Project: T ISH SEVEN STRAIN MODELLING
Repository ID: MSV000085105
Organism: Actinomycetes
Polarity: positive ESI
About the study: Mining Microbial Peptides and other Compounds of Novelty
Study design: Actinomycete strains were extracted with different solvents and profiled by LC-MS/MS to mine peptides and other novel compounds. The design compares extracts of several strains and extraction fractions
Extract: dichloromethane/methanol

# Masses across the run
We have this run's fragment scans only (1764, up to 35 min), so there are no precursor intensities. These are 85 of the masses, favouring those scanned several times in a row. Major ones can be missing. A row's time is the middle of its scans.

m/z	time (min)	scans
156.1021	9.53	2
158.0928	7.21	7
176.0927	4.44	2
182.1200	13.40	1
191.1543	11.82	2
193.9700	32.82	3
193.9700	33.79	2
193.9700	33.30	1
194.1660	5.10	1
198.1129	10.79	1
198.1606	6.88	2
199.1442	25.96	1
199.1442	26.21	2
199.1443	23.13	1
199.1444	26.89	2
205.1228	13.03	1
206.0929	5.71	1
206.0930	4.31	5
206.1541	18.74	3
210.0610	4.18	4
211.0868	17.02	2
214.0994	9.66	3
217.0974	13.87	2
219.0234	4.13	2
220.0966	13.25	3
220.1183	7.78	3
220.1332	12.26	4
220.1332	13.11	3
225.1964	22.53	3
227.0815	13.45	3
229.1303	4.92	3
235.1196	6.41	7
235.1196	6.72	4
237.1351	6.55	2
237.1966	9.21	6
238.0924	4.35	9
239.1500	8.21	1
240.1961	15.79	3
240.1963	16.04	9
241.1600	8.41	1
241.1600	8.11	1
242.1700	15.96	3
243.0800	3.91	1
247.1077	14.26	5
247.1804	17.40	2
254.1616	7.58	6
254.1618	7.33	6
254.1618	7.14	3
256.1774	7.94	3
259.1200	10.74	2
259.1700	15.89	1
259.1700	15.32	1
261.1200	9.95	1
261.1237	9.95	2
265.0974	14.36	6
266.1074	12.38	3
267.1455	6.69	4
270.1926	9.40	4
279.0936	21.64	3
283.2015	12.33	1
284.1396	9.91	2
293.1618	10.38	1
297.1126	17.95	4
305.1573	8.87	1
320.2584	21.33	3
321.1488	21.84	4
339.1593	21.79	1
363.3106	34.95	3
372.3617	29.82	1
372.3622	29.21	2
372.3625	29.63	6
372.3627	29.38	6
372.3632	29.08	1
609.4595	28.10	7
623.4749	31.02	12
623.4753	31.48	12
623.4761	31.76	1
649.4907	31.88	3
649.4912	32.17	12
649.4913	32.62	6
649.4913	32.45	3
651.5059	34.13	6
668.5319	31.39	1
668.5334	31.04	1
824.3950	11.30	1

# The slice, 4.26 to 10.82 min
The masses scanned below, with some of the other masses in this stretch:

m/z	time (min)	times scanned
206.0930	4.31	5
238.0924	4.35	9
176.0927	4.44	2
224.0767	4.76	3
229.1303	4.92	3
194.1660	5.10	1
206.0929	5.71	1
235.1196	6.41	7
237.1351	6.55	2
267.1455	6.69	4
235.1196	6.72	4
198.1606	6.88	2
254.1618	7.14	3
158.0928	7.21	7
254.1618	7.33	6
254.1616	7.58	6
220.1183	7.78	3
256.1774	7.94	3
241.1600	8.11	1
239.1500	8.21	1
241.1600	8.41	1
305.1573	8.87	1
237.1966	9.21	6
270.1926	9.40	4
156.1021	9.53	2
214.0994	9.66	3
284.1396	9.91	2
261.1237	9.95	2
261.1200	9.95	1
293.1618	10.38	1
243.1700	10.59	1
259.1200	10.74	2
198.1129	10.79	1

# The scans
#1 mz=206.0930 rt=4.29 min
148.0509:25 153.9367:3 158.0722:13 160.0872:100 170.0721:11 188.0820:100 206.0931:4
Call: C10H12N3O2+; most likely C10H11N3O2 as [M+H]+. No structure assigned. Confidence 0.71.
Peak formulas, by exact mass: 148.0509 = C7H6N3O+ | 158.0722 = C9H8N3+ | 160.0872 = C9H10N3+ | 170.0721 = C10H8N3+ | 188.0820 = C10H10N3O+ | 206.0931 = C10H12N3O2+ precursor
Chance of each structure for C10H11N3O2 [M+H]+: 0.12 O=C1Nc2cccnc2N2CC(O)CC12 | 0.88 other

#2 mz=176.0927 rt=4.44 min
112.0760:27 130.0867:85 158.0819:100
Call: Tentatively 2-aminoheptanedioic acid, NC(CCCCC(=O)O)C(=O)O (C7H13NO4, [M+H]+). Confidence 0.62.
Peak formulas, by exact mass: 112.0760 = C6H10NO+ | 130.0867 = C6H12NO2+ | 158.0819 = C7H12NO3+
Chance of each structure for C7H13NO4 [M+H]+: 0.62 2-aminoheptanedioic acid, NC(CCCCC(=O)O)C(=O)O | 0.38 other

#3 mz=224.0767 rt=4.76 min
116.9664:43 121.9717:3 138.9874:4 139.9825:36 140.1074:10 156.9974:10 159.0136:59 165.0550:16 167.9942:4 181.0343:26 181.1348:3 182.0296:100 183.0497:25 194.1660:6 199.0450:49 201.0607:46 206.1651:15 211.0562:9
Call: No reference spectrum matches. No confident formula. Losses from the precursor: C3H6 to 182.0296.

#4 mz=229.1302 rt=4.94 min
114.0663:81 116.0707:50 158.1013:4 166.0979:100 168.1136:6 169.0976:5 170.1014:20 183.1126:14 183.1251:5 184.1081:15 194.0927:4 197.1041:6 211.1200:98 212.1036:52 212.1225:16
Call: C9H17N4O3+; most likely C9H16N4O3 as [M+H]+. No structure assigned. Confidence 0.89.
Peak formulas, by exact mass: 114.0663 = C4H8N3O+ | 116.0707 = C5H10NO2+ | 166.0979 = C8H12N3O+ | 168.1136 = C8H14N3O+ | 169.0976 = C8H13N2O2+ | 183.1251 = C8H15N4O+ | 184.1081 = C8H14N3O2+ | 194.0927 = C9H12N3O2+ | 197.1041 = C8H13N4O2+ | 211.1200 = C9H15N4O2+ | 212.1036 = C9H14N3O3+

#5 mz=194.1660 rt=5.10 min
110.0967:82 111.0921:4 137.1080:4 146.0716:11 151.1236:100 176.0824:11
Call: Best ion formula, uncertain: C11H20N3+. Confidence 0.51.
Peak formulas, by exact mass: 110.0967 = C7H12N+ | 137.1080 = C8H13N2+ | 151.1236 = C9H15N2+

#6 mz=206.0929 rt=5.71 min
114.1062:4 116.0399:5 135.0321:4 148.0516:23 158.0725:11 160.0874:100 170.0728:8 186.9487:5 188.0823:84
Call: C10H12N3O2+; most likely C10H11N3O2 as [M+H]+. No structure assigned. Confidence 0.71.
Peak formulas, by exact mass: 160.0874 = C9H10N3+ | 188.0823 = C10H10N3O+

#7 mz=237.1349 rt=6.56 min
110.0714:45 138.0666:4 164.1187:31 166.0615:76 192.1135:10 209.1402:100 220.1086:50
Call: The ion is C11H17N4O2+. Confidence 1.00.
Peak formulas, by exact mass: 110.0714 = C5H8N3+ | 164.1187 = C9H14N3+ | 166.0615 = C7H8N3O2+ | 192.1135 = C10H14N3O+ | 209.1402 = C10H17N4O+ | 220.1086 = C11H14N3O2+
Chance of each structure for C11H18N4O3 [M+H-H2O]+: 0.21 valylhistidine, CC(C)C(N)C(=O)NC(Cc1cnc[nH]1)C(=O)O | 0.79 other

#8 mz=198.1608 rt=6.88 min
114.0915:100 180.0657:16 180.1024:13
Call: Best ion formula, uncertain: C10H20N3O+. Confidence 0.52.
Peak formulas, by exact mass: 114.0915 = C6H12NO+

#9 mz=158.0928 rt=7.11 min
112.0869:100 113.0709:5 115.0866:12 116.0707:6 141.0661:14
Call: C6H12N3O2+; most likely C6H11N3O2 as [M+H]+. No structure assigned. Confidence 0.93. Likely class: Carboxylic acids and derivatives.
Peak formulas, by exact mass: 112.0869 = C5H10N3+ | 113.0709 = C5H9N2O+ | 115.0866 = C5H11N2O+ | 116.0707 = C5H10NO2+ | 141.0661 = C6H9N2O2+
Chance of each structure for C6H11N3O2 [M+H]+: 0.39 2-amino-5-(cyanoamino)pentanoic acid, N#CNCCCC(N)C(=O)O | 0.10 NC1=NCCCC(C(=O)O)N1 | 0.51 other

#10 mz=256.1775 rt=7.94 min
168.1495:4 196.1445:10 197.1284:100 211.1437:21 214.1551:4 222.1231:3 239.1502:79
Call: C11H22N5O2+; most likely C11H21N5O2 as [M+H]+. No structure assigned. Confidence 0.96.
Peak formulas, by exact mass: 168.1495 = C9H18N3+ | 196.1445 = C10H18N3O+ | 197.1284 = C10H17N2O2+ | 214.1551 = C10H20N3O2+ | 239.1502 = C11H19N4O2+
Chance of each structure for C11H21N5O2 [M+H]+: 0.15 CC(C)C1NC(=O)C(CCCNC(=N)N)NC1=O (in silico) | 0.03 CC1CC(C(N)=O)NC(=O)C1CCCN=C(N)N | 0.03 CC1CC(NC(=O)CCCCN=C(N)N)C(=O)N1 | 0.79 other

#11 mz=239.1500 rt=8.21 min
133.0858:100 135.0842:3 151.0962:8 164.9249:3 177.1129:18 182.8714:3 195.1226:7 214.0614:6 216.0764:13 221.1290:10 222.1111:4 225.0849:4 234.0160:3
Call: [M+H]+ of C10H22O6: pentaethylene glycol, OCCOCCOCCOCCOCCO. Confidence 0.90.
Peak formulas, by exact mass: 133.0858 = C6H13O3+ | 151.0962 = C6H15O4+ | 177.1129 = C8H17O4+ | 195.1226 = C8H19O5+
Chance of each structure for C10H22O6 [M+H]+: 0.90 pentaethylene glycol, OCCOCCOCCOCCOCCO | 0.10 other

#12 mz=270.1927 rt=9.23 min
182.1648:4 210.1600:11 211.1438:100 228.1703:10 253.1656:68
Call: C12H24N5O2+; most likely C12H23N5O2 as [M+H]+. No structure assigned. Confidence 0.99.
Peak formulas, by exact mass: 210.1600 = C11H20N3O+ | 211.1438 = C11H19N2O2+ | 228.1703 = C11H22N3O2+ | 253.1656 = C12H21N4O2+
Chance of each structure for C12H23N5O2 [M+H]+: 0.43 cyclo(L-Leu-Arg), CC(C)CC1NC(=O)C(CCCNC(=N)N)NC1=O | 0.04 CCC(C)C1NC(=O)C(CCCNC(=N)N)NC1=O (in silico) | 0.53 other

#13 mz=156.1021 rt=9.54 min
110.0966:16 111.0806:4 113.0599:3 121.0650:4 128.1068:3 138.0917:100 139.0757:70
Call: C8H14NO2+; most likely C8H13NO2 as [M+H]+. No structure assigned. Confidence 0.94.
Peak formulas, by exact mass: 110.0966 = C7H12N+ | 138.0917 = C8H12NO+ | 139.0757 = C8H11O2+

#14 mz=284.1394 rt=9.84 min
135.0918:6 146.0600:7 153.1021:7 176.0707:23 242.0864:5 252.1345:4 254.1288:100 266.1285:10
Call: C16H18N3O2+; most likely C16H17N3O2 as [M+H]+. No structure assigned. Confidence 0.87.
Peak formulas, by exact mass: 135.0918 = C8H11N2+ | 146.0600 = C9H8NO+ | 153.1021 = C8H13N2O+ | 176.0707 = C10H10NO2+ | 254.1288 = C15H16N3O+ | 266.1285 = C16H16N3O+

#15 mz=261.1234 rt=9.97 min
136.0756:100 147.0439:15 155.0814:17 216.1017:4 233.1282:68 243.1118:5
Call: C14H17N2O3+; most likely C14H16N2O3 as [M+H]+. No structure assigned. Confidence 0.73.
Peak formulas, by exact mass: 136.0756 = C8H10NO+ | 147.0439 = C9H7O2+ | 155.0814 = C7H11N2O2+ | 233.1282 = C13H17N2O2+ | 243.1118 = C14H15N2O2+
Chance of each structure for C14H16N2O3 [M+H]+: 0.16 cyclo(tyrosyl-prolyl), O=C1NC(Cc2ccc(O)cc2)C(=O)N2CCCC12 | 0.84 other

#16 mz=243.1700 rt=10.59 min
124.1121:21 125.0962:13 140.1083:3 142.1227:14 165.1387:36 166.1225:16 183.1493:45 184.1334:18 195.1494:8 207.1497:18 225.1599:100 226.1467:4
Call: C12H23N2O3+; most likely C12H22N2O3 as [M+H]+. No structure assigned. Confidence 0.92. Likely class: Carboxylic acids and derivatives.
Peak formulas, by exact mass: 124.1121 = C8H14N+ | 125.0962 = C8H13O+ | 142.1227 = C8H16NO+ | 165.1387 = C10H17N2+ | 166.1225 = C10H16NO+ | 183.1493 = C10H19N2O+ | 184.1334 = C10H18NO2+ | 195.1494 = C11H19N2O+ | 207.1497 = C12H19N2O+ | 225.1599 = C12H21N2O2+

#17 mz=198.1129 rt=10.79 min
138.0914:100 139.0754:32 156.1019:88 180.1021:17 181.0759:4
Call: C10H16NO3+; most likely C10H15NO3 as [M+H]+. No structure assigned. Confidence 0.76.
Peak formulas, by exact mass: 138.0914 = C8H12NO+ | 139.0754 = C8H11O2+ | 156.1019 = C8H14NO2+ | 180.1021 = C10H14NO2+

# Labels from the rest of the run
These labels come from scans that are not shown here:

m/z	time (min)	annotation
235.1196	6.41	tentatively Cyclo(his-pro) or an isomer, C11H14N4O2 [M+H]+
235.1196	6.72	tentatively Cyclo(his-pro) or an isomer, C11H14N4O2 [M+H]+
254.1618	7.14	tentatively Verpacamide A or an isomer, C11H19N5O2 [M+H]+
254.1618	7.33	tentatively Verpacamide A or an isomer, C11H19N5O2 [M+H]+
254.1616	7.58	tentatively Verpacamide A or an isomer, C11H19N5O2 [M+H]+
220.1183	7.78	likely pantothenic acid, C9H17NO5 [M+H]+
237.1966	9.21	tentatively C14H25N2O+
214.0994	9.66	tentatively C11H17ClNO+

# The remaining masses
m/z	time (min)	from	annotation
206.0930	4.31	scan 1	probably C10H11N3O2 [M+H]+
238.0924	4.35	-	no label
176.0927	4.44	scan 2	tentatively 2-aminoheptanedioic acid, C7H13NO4 [M+H]+
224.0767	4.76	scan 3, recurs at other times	no label (perhaps background, or a peak's tail)
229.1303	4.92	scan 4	probably C9H16N4O3 [M+H]+
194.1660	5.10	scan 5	tentatively C11H20N3+
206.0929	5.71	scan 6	probably C10H11N3O2 [M+H]+
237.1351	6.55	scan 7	C11H17N4O2+
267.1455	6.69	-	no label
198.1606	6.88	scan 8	tentatively C10H20N3O+
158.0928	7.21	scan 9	probably C6H11N3O2 [M+H]+
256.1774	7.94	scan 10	probably C11H21N5O2 [M+H]+
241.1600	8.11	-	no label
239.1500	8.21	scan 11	pentaethylene glycol, C10H22O6 [M+H]+, usually a lab contaminant
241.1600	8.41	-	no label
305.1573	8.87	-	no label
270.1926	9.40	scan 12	probably C12H23N5O2 [M+H]+
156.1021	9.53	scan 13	probably C8H13NO2 [M+H]+
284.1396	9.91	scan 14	probably C16H17N3O2 [M+H]+
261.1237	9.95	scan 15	probably C14H16N2O3 [M+H]+
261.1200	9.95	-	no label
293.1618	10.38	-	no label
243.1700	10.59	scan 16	probably C12H22N2O3 [M+H]+
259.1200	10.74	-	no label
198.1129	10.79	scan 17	probably C10H15NO3 [M+H]+